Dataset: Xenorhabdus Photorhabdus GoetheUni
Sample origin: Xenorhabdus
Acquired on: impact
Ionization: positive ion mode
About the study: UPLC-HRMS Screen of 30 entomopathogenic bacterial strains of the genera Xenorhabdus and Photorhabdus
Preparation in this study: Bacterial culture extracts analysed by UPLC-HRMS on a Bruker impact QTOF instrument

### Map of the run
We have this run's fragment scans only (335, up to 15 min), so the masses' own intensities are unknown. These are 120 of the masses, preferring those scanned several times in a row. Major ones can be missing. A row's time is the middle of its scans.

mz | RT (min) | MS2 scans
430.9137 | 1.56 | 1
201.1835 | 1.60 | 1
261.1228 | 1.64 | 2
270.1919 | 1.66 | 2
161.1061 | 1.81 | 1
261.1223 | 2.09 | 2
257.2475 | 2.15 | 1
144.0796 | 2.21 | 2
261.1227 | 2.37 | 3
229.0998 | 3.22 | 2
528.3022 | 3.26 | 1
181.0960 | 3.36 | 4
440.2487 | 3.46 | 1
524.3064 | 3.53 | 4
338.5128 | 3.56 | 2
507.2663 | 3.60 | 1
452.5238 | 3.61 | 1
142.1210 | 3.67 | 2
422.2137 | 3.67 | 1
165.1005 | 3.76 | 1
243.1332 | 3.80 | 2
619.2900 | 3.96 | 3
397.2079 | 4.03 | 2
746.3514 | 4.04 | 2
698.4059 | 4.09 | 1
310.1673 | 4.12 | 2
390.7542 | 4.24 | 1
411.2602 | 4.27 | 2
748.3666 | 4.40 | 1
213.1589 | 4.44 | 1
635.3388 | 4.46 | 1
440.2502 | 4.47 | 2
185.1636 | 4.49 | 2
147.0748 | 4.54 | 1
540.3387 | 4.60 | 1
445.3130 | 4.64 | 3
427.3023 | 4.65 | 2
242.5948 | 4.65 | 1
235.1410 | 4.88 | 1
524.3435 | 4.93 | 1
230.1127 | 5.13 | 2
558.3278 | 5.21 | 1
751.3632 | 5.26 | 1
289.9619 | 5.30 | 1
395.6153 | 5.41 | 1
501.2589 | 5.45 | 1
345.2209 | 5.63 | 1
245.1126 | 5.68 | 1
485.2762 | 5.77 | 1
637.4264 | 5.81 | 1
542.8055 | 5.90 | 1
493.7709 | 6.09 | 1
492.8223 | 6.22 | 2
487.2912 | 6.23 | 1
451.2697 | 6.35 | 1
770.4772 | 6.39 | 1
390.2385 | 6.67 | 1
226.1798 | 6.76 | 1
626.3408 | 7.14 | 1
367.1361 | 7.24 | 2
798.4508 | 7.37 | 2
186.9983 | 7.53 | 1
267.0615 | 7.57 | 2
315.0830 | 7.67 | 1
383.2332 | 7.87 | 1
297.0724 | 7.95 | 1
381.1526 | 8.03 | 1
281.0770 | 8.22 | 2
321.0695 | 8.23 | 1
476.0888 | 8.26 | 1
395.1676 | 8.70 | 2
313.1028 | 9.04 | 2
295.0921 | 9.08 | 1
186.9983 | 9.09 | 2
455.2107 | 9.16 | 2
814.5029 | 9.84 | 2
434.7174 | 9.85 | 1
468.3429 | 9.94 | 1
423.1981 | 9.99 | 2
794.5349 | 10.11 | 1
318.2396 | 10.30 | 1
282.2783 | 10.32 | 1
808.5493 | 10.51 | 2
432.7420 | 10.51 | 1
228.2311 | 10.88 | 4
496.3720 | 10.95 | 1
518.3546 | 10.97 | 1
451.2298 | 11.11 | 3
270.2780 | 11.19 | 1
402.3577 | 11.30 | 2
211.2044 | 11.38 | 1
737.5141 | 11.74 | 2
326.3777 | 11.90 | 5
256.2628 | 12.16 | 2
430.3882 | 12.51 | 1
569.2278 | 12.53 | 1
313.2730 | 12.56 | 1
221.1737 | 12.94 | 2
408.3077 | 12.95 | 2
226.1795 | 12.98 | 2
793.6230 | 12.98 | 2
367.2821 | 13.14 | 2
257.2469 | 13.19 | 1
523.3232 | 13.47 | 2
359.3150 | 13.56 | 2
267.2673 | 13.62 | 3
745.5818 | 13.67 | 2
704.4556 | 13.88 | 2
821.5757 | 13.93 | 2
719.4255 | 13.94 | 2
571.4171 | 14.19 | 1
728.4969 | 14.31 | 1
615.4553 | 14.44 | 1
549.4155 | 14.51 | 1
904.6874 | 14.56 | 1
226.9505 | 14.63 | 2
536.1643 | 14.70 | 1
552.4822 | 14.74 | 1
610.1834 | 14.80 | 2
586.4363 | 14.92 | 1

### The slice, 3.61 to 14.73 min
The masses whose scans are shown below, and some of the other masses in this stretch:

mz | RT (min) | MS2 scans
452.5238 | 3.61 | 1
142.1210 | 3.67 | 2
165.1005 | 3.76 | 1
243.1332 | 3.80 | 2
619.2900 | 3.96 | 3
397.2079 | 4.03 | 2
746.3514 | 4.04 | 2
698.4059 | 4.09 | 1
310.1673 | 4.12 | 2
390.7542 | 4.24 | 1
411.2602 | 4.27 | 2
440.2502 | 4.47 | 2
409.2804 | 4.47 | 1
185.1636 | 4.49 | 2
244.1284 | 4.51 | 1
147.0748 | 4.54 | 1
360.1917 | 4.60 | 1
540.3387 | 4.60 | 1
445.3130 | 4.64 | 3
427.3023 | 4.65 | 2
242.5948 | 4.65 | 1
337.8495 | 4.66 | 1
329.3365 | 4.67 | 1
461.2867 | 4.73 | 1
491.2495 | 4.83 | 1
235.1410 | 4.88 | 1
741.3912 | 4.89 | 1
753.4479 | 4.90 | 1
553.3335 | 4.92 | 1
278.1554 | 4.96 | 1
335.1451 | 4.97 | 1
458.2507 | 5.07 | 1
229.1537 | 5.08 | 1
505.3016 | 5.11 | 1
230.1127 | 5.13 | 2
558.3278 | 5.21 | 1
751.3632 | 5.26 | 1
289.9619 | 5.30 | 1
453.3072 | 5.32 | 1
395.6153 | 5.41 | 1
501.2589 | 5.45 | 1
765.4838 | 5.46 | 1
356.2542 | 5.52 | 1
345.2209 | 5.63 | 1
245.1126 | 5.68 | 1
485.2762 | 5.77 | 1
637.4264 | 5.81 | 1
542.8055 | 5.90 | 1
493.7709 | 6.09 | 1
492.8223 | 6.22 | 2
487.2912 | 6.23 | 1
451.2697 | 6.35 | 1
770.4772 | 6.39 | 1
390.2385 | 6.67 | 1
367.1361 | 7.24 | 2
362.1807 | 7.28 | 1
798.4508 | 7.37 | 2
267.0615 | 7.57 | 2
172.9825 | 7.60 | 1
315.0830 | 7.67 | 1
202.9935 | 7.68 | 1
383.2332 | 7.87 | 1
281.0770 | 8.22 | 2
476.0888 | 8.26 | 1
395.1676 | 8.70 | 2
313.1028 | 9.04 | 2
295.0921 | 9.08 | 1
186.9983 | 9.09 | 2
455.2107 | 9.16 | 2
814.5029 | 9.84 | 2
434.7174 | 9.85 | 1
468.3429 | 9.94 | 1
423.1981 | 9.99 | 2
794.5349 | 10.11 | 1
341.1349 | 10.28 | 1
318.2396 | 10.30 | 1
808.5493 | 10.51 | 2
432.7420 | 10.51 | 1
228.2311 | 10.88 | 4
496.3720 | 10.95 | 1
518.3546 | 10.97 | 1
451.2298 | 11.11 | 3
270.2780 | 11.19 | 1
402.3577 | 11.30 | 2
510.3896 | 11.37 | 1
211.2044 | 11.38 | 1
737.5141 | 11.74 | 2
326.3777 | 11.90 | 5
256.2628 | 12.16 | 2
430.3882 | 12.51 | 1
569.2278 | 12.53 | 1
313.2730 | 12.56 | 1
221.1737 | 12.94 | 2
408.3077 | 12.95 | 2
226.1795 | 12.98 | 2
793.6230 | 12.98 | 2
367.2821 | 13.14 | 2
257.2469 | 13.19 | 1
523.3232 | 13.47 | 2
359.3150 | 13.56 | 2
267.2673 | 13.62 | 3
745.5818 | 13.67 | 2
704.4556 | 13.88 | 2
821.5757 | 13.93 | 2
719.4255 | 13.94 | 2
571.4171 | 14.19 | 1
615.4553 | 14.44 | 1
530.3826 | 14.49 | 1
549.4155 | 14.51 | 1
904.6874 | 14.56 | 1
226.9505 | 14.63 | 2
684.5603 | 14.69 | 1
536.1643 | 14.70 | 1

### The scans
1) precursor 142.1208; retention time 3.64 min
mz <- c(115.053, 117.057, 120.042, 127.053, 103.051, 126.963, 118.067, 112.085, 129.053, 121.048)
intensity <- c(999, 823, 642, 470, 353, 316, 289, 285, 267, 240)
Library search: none. No confident formula.

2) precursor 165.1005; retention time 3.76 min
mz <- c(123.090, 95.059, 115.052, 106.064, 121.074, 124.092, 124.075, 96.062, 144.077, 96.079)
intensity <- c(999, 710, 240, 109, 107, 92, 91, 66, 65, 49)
Best ion formula, uncertain: C9H13N2O+. Confidence 0.89.
Peak formulas, by exact mass:
- 95.059 = C5H7N2+ (C4H6O lost)
- 96.079 = C6H10N+ (C3H3NO lost)
- 106.064 = C7H8N+ (C2H5NO lost)
- 121.074 = C7H9N2+ (C2H4O lost)
- 123.090 = C7H11N2+ (C2H2O lost)
- 124.075 = C7H10NO+ (C2H3N lost)

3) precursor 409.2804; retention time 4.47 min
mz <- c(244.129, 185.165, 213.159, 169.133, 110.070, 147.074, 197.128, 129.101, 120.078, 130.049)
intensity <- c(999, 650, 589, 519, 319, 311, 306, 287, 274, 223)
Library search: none. No confident formula. Low-mass fragments fit 147.074 C5H11N2O3+.

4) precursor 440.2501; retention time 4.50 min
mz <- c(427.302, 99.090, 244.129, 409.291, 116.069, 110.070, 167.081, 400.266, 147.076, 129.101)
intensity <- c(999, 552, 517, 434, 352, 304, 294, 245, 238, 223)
C20H34N5O6+; most likely C20H33N5O6 as [M+H]+. No structure assigned. A better scan would help confirm this. Confidence 0.91.
Peak formulas, by exact mass:
- 99.090 = C5H11N2+
- 110.070 = C5H8N3+
- 116.069 = C5H10NO2+
- 129.101 = C6H13N2O+
- 147.076 = C5H11N2O3+
- 167.081 = C8H11N2O2+
Structure candidates for C20H33N5O6 [M+H]+, most likely first:
- CC(C)C(NC(=O)C1CCCN1)C(=O)N1CCCC1C(=O)NC(CCC(N)=O)C(=O)O (in silico): 0.21
- not listed: 0.79

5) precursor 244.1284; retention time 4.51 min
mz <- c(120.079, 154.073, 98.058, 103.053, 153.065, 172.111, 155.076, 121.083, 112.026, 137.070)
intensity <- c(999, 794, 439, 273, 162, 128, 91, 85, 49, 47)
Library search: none. Formula candidates: C10H18N3O4+, score 0.37. Neutral losses: C3H9NO2 to 153.065.

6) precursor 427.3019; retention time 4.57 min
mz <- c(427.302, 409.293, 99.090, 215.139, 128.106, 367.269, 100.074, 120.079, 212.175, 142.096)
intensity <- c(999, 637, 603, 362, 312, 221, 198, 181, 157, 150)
[M+H]+ of C20H38N6O4; probably leupeptin, CC(=O)NC(CC(C)C)C(=O)NC(CC(C)C)C(=O)NC(C=O)CCCNC(=N)N or a near isomer. Confidence 0.77.
Peak formulas, by exact mass:
- 99.090 = C5H11N2+
- 100.074 = C5H10NO+
- 120.079 = C8H10N+
- 128.106 = C7H14NO+
- 142.096 = C6H12N3O+
- 212.175 = C11H22N3O+
- 367.269 = C19H35N4O3+ (CH4N2O lost)
- 409.293 = C20H37N6O3+ (H2O lost)
- 427.302 = C20H39N6O4+ precursor
Structure candidates for C20H38N6O4 [M+H]+, most likely first:
- leupeptin, CC(=O)NC(CC(C)C)C(=O)NC(CC(C)C)C(=O)NC(C=O)CCCNC(=N)N: 0.23
- Acetyl-leucyl-isoleucyl-argininal, CCC(C)C(NC(=O)C(CC(C)C)NC(C)=O)C(=O)NC(C=O)CCCNC(=N)N: 0.03
- not listed: 0.74

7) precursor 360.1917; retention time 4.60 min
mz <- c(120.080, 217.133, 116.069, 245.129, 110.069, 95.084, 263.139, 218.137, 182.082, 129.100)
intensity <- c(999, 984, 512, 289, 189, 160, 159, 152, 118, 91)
Tentatively Pro-Phe-Pro, O=C(NC(Cc1ccccc1)C(=O)N1CCCC1C(=O)O)C1CCCN1 or a related isomer (C19H25N3O4, [M+H]+). Confidence 0.53.
Peak formulas, by exact mass:
- 95.084 = C7H11+
- 110.069 = C5H8N3+
- 116.069 = C5H10NO2+
- 120.080 = C8H10N+
- 129.100 = C6H13N2O+
- 217.133 = C13H17N2O+
- 245.129 = C14H17N2O2+

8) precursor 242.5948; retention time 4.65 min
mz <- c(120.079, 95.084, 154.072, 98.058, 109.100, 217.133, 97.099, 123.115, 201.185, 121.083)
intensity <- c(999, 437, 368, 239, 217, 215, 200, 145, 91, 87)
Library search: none. No confident formula.

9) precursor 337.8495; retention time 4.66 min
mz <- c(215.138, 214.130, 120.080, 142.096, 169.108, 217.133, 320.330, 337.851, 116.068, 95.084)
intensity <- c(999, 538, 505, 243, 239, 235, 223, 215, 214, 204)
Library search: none. No confident formula. Low-mass fragments fit 116.068 C5H10NO2+.

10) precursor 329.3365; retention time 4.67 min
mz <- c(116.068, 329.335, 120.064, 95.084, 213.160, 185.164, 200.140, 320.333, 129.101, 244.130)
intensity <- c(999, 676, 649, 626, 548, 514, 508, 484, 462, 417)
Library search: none. No confident formula. Low-mass fragments fit 120.064 C4H10NO3+, 116.068 C5H10NO2+.

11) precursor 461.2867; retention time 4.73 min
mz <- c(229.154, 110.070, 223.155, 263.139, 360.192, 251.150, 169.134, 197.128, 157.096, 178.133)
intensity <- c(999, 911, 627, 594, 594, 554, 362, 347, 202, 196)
Best ion formula, uncertain: C23H37N6O4+. Confidence 0.57.
Peak formulas, by exact mass:
- 110.070 = C5H8N3+
- 157.096 = C7H13N2O2+
- 169.134 = C9H17N2O+
- 178.133 = C10H16N3+
- 197.128 = C10H17N2O2+
- 229.154 = C11H21N2O3+
- 263.139 = C14H19N2O3+

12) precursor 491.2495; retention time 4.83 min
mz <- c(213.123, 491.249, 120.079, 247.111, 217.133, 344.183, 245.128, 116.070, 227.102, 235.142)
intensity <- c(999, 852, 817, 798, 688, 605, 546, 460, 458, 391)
C24H35N4O7+; most likely C24H34N4O7 as [M+H]+. No structure assigned. A better scan would help confirm this. Confidence 0.83.
Peak formulas, by exact mass:
- 116.070 = C5H10NO2+
- 120.079 = C8H10N+
- 213.123 = C10H17N2O3+
- 217.133 = C13H17N2O+
- 227.102 = C10H15N2O4+
- 235.142 = C13H19N2O2+
- 247.111 = C18H15O+
- 344.183 = C20H26NO4+
- 491.249 = C24H35N4O7+ precursor
Structure candidates for C24H34N4O7 [M+H]+, most likely first:
- CC(C)C(NC(=O)C(CCC(=O)O)NC(=O)C1CCCN1C(=O)C(N)Cc1ccccc1)C(=O)O (in silico): 0.18
- not listed: 0.82

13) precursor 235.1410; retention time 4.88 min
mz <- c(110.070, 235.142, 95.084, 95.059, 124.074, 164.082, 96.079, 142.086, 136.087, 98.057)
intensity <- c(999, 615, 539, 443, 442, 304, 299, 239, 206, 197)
Best ion formula, uncertain: C13H19N2O2+. A better scan would help confirm this. Confidence 0.62.
Peak formulas, by exact mass:
- 95.059 = C5H7N2+
- 95.084 = C7H11+
- 96.079 = C6H10N+
- 124.074 = C7H10NO+
- 142.086 = C7H12NO2+ (C6H7N lost)
- 235.142 = C13H19N2O2+ precursor

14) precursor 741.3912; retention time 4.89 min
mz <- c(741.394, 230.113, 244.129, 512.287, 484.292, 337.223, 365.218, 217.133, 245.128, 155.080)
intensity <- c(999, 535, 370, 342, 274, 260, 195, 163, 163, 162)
Tentatively CCC(C)C(NC(=O)C1CCCN1C(=O)CNC(=O)C1CCCN1C(=O)C(N)Cc1ccccc1)C(=O)N1CCCC1C(=O)NC(CC(N)=O)C(=O)O or a related isomer (C36H52N8O9, [M+H]+). Confidence 0.51.
Peak formulas, by exact mass:
- 155.080 = C7H11N2O2+
- 217.133 = C13H17N2O+
- 741.394 = C36H53N8O9+ precursor
Structure candidates for C36H52N8O9 [M+H]+, most likely first:
- CCC(C)C(NC(=O)C1CCCN1C(=O)CNC(=O)C1CCCN1C(=O)C(N)Cc1ccccc1)C(=O)N1CCCC1C(=O)NC(CC(N)=O)C(=O)O: 0.15
- not listed: 0.85

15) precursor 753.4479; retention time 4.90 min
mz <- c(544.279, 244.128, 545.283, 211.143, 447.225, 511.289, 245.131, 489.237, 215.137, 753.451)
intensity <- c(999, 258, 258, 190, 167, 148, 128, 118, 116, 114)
C35H61N8O10+; most likely C35H60N8O10 as [M+H]+. No structure assigned. A better scan would help confirm this. Confidence 0.77.
Peak formulas, by exact mass:
- 211.143 = C11H19N2O2+
- 544.279 = C25H42N3O10+
- 753.451 = C35H61N8O10+ precursor

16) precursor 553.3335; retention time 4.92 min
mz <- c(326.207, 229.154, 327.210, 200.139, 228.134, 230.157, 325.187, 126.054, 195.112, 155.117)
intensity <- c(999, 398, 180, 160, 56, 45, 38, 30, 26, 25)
Tentatively CCC(C)C(NC(=O)C(N)CC(N)=O)C(=O)N1CCCC1C(=O)N1CCCC1C(=O)NC(CC(C)C)C(=O)O or a related isomer (C26H44N6O7, [M+H]+). A better scan would help confirm this. Confidence 0.52.
Peak formulas, by exact mass:
- 200.139 = C9H18N3O2+
- 229.154 = C11H21N2O3+
Structure candidates for C26H44N6O7 [M+H]+, most likely first:
- CCC(C)C(NC(=O)C(N)CC(N)=O)C(=O)N1CCCC1C(=O)N1CCCC1C(=O)NC(CC(C)C)C(=O)O: 0.28
- CCC(C)C(NC(=O)C1CCCN1C(=O)C1CCCN1C(=O)C(NC(=O)C(N)CC(N)=O)C(C)CC)C(=O)O (in silico): 0.08
- not listed: 0.64

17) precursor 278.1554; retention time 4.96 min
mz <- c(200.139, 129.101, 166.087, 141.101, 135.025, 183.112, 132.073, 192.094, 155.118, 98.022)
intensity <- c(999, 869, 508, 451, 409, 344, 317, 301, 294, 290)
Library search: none. No confident formula.

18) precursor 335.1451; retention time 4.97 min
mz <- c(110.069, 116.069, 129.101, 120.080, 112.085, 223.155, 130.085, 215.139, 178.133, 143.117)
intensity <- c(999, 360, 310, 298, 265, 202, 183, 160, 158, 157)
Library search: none. No confident formula. Low-mass fragments fit 120.080 C8H10N+, 116.069 C5H10NO2+. Commonly read as 120.080 (phenylalanine immonium), though other structures fit.

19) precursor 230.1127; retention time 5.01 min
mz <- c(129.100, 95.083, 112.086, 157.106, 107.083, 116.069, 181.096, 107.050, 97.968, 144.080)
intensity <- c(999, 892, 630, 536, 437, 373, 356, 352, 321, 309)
Best ion formula, uncertain: C9H16N3O4+. This spectrum alone may not be enough to confirm it.

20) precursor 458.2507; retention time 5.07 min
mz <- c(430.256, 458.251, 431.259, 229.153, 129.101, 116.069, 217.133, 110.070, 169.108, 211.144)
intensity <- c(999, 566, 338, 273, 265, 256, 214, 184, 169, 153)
Best ion formula, uncertain: C22H32N7O4+. A better scan would help confirm this. Confidence 0.69.
Peak formulas, by exact mass:
- 110.070 = C5H8N3+
- 129.101 = C6H13N2O+
- 211.144 = C11H19N2O2+
- 217.133 = C13H17N2O+
- 229.153 = C11H21N2O3+
- 430.256 = C21H32N7O3+ (CO lost)
- 458.251 = C22H32N7O4+ precursor

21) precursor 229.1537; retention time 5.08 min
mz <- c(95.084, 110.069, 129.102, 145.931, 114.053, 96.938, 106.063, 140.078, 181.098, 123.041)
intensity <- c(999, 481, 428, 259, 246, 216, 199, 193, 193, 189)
Best ion formula, uncertain: C11H21N2O3+. May be an in-source fragment.

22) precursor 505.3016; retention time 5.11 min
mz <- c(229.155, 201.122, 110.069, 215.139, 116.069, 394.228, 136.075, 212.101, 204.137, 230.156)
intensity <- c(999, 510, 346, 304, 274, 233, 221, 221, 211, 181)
Best ion formula, uncertain: C26H41N4O6+. Confidence 0.56.
Peak formulas, by exact mass:
- 110.069 = C5H8N3+
- 116.069 = C5H10NO2+
- 136.075 = C8H10NO+
- 201.122 = C9H17N2O3+
- 204.137 = C13H18NO+
- 212.101 = C9H14N3O3+
- 394.228 = C20H32N3O5+

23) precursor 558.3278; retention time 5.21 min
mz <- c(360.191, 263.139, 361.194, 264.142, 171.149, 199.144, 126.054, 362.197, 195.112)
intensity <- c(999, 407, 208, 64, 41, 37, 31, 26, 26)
[M+H]+ of C29H43N5O6; probably CC(C)C(N)C(=O)NC(C(=O)N1CCCC1C(=O)N1CCCC1C(=O)NC(Cc1ccccc1)C(=O)O)C(C)C or a near isomer. Confidence 0.79.
Peak formulas, by exact mass:
- 171.149 = C9H19N2O+
- 360.191 = C19H26N3O4+

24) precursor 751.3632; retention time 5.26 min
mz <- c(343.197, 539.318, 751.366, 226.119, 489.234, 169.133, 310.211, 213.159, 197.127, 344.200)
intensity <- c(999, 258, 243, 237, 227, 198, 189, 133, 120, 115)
[M+H]+ of C38H50N6O10; probably CC(C)C(NC(=O)C1CCCN1C(=O)C(N)Cc1ccc(O)cc1)C(=O)NC(CCC(=O)O)C(=O)N1CCCC1C(=O)NC(Cc1ccccc1)C(=O)O or a near isomer. A better scan would help confirm this. Confidence 0.73.
Peak formulas, by exact mass:
- 169.133 = C9H17N2O+
- 197.127 = C10H17N2O2+
- 213.159 = C11H21N2O2+
- 751.366 = C38H51N6O10+ precursor

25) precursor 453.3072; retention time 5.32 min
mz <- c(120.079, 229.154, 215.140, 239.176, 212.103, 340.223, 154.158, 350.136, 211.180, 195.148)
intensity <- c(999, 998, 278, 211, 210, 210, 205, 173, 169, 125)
Best ion formula, uncertain: C23H41N4O5+. A better scan would help confirm this. Confidence 0.73.
Peak formulas, by exact mass:
- 120.079 = C8H10N+
- 154.158 = C10H20N+
- 195.148 = C11H19N2O+
- 211.180 = C12H23N2O+
- 229.154 = C11H21N2O3+

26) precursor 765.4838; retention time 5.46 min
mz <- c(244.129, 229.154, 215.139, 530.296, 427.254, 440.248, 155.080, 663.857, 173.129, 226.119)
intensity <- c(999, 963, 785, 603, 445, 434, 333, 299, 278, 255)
C37H65N8O9+; most likely C37H64N8O9 as [M+H]+. No structure assigned. A better scan would help confirm this. Confidence 0.78.
Peak formulas, by exact mass:
- 155.080 = C7H11N2O2+
- 173.129 = C8H17N2O2+
- 215.139 = C10H19N2O3+
- 530.296 = C27H40N5O6+

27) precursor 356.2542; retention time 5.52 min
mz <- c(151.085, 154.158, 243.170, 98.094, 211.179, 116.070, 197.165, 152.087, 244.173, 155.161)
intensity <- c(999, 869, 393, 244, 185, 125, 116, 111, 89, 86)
C18H34N3O4+; most likely C18H33N3O4 as [M+H]+. No structure assigned. A better scan would help confirm this. Confidence 0.75.
Peak formulas, by exact mass:
- 98.094 = C6H12N+
- 116.070 = C5H10NO2+
- 151.085 = C8H11N2O+
- 154.158 = C10H20N+
- 197.165 = C11H21N2O+
- 211.179 = C12H23N2O+

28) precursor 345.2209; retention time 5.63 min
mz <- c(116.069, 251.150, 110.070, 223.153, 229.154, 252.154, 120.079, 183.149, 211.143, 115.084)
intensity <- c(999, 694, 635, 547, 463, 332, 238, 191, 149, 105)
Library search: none. No confident formula. Low-mass fragments fit 116.069 C5H10NO2+, 115.084 C5H11N2O+.

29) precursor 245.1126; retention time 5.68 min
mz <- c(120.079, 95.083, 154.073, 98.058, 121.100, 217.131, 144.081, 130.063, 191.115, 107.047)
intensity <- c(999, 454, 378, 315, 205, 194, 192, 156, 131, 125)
Best ion formula, uncertain: C10H17N2O5+. This spectrum alone may not be enough to confirm it. Confidence 0.55.
Peak formulas, by exact mass:
- 98.058 = C5H8NO+
- 107.047 = C7H7O+
- 120.079 = C8H10N+
- 121.100 = C9H13+
- 130.063 = C9H8N+

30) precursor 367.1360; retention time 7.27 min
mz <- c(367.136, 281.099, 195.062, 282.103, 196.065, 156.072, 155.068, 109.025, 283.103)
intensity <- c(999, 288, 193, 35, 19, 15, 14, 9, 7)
Ion formula C16H24NaO8+; adduct and structure open. Confidence 0.97.

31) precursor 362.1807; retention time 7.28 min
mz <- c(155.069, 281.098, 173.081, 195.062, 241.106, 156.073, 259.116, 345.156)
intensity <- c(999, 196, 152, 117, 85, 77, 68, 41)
[M+NH4]+ of C16H24O8; best candidate, uncertain: CC1CC(=O)OC(C)CC(=O)OC(C)CC(=O)OC(C)CC(=O)O1. Another ion of the same compound would help confirm this. Confidence 0.64.
Peak formulas, by exact mass:
- 155.069 = C8H11O3+
- 173.081 = C8H13O4+
- 195.062 = C10H11O4+
- 241.106 = C12H17O5+
- 259.116 = C12H19O6+
- 281.098 = C14H17O6+

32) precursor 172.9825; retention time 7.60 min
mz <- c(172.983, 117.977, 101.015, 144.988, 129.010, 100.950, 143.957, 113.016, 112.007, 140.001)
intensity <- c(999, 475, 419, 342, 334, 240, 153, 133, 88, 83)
Best ion formula, uncertain: C5H5N2OS2+. Confidence 0.90.
Peak formulas, by exact mass:
- 100.950 = C3HS2+ (C2H4N2O lost)
- 101.015 = C3H5N2S+ (C2OS lost)
- 113.016 = C4H5N2S+ (COS lost)
- 117.977 = C3H4NS2+ (C2HNO lost)
- 129.010 = C4H5N2OS+ (CS lost)
- 143.957 = C4H2NOS2+ (CH3N lost)
- 144.988 = C4H5N2S2+ (CO lost)
- 172.983 = C5H5N2OS2+ precursor

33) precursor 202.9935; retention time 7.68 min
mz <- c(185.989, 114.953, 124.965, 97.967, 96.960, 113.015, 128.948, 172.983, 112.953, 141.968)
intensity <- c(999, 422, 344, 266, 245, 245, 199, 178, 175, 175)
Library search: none. No confident formula. Neutral losses: CH2O to 172.983.

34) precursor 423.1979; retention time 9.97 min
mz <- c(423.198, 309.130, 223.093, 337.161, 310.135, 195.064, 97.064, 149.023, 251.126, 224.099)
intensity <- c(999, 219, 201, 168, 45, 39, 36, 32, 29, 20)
Ion formula C20H32NaO8+; adduct and structure open. Confidence 0.95.
Peak formulas, by exact mass:
- 97.064 = C6H9O+
- 149.023 = C8H5O3+
- 195.064 = C10H11O4+
- 251.126 = C14H19O4+
- 423.198 = C20H32NaO8+ precursor

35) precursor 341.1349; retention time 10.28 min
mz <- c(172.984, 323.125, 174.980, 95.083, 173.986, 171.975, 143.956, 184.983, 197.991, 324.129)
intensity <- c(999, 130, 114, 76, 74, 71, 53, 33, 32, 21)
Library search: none. Formula candidates: C12H25N2O7S+, score 0.20. Neutral losses: H2O to 323.125.

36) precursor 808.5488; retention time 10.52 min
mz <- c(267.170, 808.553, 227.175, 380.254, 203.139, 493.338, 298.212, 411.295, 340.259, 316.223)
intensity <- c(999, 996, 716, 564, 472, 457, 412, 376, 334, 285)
Putatively taxlllaid A (C41H73N7O9, [M+H]+): CC(C)CCCC(=O)NC1C(=O)NC(C)C(=O)NC(CC(C)C)C(=O)NC(CC(C)C)C(=O)NC(CC(C)C)C(=O)NC(CC(C)C)C(O)=NC(C)C(=O)OC1C No standard was run, so an isomer is possible.
Peak formulas, by exact mass:
- 203.139 = C9H19N2O3+
- 227.175 = C12H23N2O2+
- 808.553 = C41H74N7O9+ precursor

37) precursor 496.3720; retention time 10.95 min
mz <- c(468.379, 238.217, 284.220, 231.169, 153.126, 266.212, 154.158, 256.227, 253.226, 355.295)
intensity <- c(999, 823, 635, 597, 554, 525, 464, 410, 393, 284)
C27H49N3O5, seen as [M+H]+. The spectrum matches Xefoampeptide B, CCCCCCCC1CC(=O)NC(CC(C)C)C(=O)NC(CC(C)C)C(=O)NC(C(C)C)C(=O)O1 (MSI level 2). A positional isomer or stereoisomer could give the same spectrum.
Peak formulas, by exact mass:
- 153.126 = C10H17O+
- 154.158 = C10H20N+
- 231.169 = C11H23N2O3+
- 238.217 = C15H28NO+
- 253.226 = C15H29N2O+
- 256.227 = C15H30NO2+
- 266.212 = C16H28NO2+
- 284.220 = C16H30NO3+
- 468.379 = C26H50N3O4+ (CO lost)

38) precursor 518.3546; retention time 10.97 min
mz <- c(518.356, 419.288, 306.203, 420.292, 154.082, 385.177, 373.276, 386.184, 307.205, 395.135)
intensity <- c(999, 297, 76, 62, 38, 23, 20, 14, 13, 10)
Elutes with scan 37, and together they fit one molecule, C27H49N3O5, as [M+H]+ there and [M+Na]+ here. The ion is then C27H49N3NaO5+.
Peak formulas, by exact mass:
- 373.276 = C21H38N2NaO2+
- 518.356 = C27H49N3NaO5+ precursor

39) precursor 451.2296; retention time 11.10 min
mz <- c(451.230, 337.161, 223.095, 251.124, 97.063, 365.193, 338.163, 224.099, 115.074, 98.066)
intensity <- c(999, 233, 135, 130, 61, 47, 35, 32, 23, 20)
C22H36NaO8+; most likely C22H36O8 as [M+Na]+. No structure assigned. Confidence 0.93.
Peak formulas, by exact mass:
- 115.074 = C6H11O2+
- 451.230 = C22H36NaO8+ precursor

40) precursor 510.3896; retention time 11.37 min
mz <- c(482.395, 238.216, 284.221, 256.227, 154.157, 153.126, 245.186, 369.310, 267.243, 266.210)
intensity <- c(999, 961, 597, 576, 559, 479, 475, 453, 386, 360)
C28H52N3O5+; most likely C28H51N3O5 as [M+H]+. No structure assigned. Confidence 1.00.
Peak formulas, by exact mass:
- 153.126 = C10H17O+
- 154.157 = C10H20N+
- 238.216 = C15H28NO+
- 256.227 = C15H30NO2+
- 266.210 = C16H28NO2+
- 267.243 = C16H31N2O+
- 284.221 = C16H30NO3+
- 482.395 = C27H52N3O4+ (CO lost)

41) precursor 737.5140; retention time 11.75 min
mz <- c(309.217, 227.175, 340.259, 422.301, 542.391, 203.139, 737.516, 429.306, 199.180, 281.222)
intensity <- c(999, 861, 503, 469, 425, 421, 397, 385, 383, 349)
C38H69N6O8+; most likely C38H68N6O8 as [M+H]+. No structure assigned. Confidence 0.99.
Peak formulas, by exact mass:
- 199.180 = C11H23N2O+
- 203.139 = C9H19N2O3+
- 422.301 = C23H40N3O4+
- 737.516 = C38H69N6O8+ precursor

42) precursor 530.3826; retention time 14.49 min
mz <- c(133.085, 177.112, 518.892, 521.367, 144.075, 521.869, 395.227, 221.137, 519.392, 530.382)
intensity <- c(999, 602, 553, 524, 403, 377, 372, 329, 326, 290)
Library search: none. No confident formula.

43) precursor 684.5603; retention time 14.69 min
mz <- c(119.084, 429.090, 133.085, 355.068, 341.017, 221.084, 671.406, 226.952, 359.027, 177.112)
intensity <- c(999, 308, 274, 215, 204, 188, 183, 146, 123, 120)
C36H78NO10+; most likely C36H74O10 as [M+NH4]+. No structure assigned. Confidence 0.90. Class: Organooxygen compounds.
Peak formulas, by exact mass:
- 119.084 = C9H11+
Structure candidates for C36H74O10 [M+NH4]+, most likely first:
- CCCCCCCCCCCCCCCCCCOCCOCCOCCOCCOCCOCCOCCOCCOCCO: 0.26
- CCCCCCCCCCCCCCCCOCC(C)OCC(C)OCCOCCOCCOCCOCCOCCOCCO: 0.11
- not listed: 0.63

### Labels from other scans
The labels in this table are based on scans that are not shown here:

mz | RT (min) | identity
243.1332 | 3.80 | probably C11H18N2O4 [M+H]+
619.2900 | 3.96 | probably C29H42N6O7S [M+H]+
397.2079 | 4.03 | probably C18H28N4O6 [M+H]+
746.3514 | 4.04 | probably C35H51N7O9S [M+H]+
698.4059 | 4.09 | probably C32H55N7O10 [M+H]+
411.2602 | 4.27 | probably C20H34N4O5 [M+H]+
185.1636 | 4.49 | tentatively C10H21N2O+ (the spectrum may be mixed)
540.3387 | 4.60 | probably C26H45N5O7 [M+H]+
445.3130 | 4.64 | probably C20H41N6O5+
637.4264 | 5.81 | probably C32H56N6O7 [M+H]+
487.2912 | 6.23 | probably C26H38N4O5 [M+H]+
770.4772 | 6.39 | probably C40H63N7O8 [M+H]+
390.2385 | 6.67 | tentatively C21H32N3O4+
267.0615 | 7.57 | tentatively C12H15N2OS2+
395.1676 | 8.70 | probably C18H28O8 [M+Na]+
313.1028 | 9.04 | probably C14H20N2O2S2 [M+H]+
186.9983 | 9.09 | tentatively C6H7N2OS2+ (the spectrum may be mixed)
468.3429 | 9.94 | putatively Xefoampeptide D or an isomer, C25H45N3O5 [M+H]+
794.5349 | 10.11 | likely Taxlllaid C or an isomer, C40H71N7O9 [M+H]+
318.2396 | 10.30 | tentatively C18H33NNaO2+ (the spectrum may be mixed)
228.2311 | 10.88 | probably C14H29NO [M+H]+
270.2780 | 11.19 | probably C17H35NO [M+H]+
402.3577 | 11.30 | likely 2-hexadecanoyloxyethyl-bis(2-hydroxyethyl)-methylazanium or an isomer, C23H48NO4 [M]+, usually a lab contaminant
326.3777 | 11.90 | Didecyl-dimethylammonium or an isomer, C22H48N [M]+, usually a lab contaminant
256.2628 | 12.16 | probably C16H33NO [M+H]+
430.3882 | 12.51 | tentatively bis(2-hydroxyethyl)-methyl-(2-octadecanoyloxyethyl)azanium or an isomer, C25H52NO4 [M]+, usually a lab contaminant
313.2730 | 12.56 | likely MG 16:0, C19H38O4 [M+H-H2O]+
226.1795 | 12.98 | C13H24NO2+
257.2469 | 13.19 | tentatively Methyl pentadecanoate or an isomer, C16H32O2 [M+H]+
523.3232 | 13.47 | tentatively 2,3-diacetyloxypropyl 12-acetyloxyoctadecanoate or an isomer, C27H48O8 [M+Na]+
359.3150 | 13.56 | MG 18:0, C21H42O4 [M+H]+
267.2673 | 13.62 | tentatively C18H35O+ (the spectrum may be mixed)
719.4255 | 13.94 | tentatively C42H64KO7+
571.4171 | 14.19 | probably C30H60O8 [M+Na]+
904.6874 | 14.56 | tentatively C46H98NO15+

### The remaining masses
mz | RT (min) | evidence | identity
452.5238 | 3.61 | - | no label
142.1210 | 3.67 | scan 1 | no label
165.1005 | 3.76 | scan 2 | tentatively C9H13N2O+
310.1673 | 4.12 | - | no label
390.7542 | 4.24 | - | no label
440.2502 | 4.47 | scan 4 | probably C20H33N5O6 [M+H]+
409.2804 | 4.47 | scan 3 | no label
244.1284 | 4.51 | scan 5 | no label
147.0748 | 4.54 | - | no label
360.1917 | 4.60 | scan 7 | tentatively Pro-Phe-Pro or an isomer, C19H25N3O4 [M+H]+
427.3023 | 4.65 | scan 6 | likely leupeptin or an isomer, C20H38N6O4 [M+H]+
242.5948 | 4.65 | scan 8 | no label
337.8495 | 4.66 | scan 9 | no label
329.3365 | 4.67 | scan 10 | no label
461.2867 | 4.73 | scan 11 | tentatively C23H37N6O4+
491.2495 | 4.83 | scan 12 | probably C24H34N4O7 [M+H]+
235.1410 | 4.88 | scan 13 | tentatively C13H19N2O2+
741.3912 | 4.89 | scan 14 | tentatively CCC(C)C(NC(=O)C1CCCN1C(=O)CNC(=O)C1CCCN1C(=O)C(N)Cc1ccccc1)C(=O)N1CCCC1C(=O)NC(CC(N)=O)C(=O)O or an isomer, C36H52N8O9 [M+H]+
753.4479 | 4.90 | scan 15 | probably C35H60N8O10 [M+H]+
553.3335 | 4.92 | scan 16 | tentatively CCC(C)C(NC(=O)C(N)CC(N)=O)C(=O)N1CCCC1C(=O)N1CCCC1C(=O)NC(CC(C)C)C(=O)O or an isomer, C26H44N6O7 [M+H]+
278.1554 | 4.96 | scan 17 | no label
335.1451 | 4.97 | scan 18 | no label
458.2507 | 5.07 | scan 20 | tentatively C22H32N7O4+
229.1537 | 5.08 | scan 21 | tentatively C11H21N2O3+
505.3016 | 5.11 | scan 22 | tentatively C26H41N4O6+
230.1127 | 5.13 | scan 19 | tentatively C9H16N3O4+
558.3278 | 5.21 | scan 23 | likely CC(C)C(N)C(=O)NC(C(=O)N1CCCC1C(=O)N1CCCC1C(=O)NC(Cc1ccccc1)C(=O)O)C(C)C or an isomer, C29H43N5O6 [M+H]+
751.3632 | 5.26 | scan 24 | likely CC(C)C(NC(=O)C1CCCN1C(=O)C(N)Cc1ccc(O)cc1)C(=O)NC(CCC(=O)O)C(=O)N1CCCC1C(=O)NC(Cc1ccccc1)C(=O)O or an isomer, C38H50N6O10 [M+H]+
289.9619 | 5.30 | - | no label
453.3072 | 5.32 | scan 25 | tentatively C23H41N4O5+
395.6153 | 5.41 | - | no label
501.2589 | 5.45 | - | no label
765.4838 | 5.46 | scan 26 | probably C37H64N8O9 [M+H]+
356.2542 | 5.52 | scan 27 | probably C18H33N3O4 [M+H]+
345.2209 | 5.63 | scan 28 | no label
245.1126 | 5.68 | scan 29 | tentatively C10H17N2O5+
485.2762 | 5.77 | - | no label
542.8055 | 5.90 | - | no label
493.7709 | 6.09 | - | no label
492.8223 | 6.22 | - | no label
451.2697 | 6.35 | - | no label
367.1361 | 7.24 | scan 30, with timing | probably [M+Na]+ of the molecule that gives 362.1807 (tentatively CC1CC(=O)OC(C)CC(=O)OC(C)CC(=O)OC(C)CC(=O)O1)
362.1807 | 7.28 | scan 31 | tentatively CC1CC(=O)OC(C)CC(=O)OC(C)CC(=O)OC(C)CC(=O)O1, C16H24O8 [M+NH4]+
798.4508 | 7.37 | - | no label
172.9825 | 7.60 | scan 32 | tentatively C5H5N2OS2+
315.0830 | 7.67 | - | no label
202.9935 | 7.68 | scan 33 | no label
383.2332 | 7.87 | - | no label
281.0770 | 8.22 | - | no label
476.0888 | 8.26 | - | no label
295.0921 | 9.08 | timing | probably [M+H-H2O]+ of the molecule that gives 313.1028 (C14H20N2O2S2)
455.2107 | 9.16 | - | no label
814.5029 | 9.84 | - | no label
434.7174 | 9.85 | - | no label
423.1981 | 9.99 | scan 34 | C20H32NaO8+
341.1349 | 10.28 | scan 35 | no label
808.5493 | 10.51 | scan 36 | putatively taxlllaid A or an isomer, C41H73N7O9 [M+H]+
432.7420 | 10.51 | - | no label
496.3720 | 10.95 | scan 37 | putatively Xefoampeptide B or an isomer, C27H49N3O5 [M+H]+
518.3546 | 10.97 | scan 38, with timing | probably [M+Na]+ of the molecule that gives 496.3720 (putatively Xefoampeptide B or an isomer)
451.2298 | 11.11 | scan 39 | probably C22H36O8 [M+Na]+
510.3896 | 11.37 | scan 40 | probably C28H51N3O5 [M+H]+
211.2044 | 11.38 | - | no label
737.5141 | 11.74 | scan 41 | probably C38H68N6O8 [M+H]+
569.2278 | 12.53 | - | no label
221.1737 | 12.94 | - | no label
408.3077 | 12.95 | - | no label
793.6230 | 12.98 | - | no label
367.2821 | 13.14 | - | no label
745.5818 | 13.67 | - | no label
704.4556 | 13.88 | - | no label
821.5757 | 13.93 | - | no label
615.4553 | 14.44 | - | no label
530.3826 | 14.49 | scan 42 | no label
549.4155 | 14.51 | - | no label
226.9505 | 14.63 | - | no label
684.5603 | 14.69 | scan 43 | probably C36H74O10 [M+NH4]+
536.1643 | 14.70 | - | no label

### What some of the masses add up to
- At 7.28 min, 2 masses probably come from one molecule, tentatively CC1CC(=O)OC(C)CC(=O)OC(C)CC(=O)OC(C)CC(=O)O1 (C16H24O8): 362.1807 [M+NH4]+ and 367.1361 [M+Na]+.
- At 9.04 min, 2 masses probably come from one molecule, C14H20N2O2S2: 313.1028 [M+H]+ and 295.0921 [M+H-H2O]+.
- At 10.95 min, 2 masses probably come from one molecule, putatively Xefoampeptide B or an isomer (C27H49N3O5): 496.3720 [M+H]+ and 518.3546 [M+Na]+.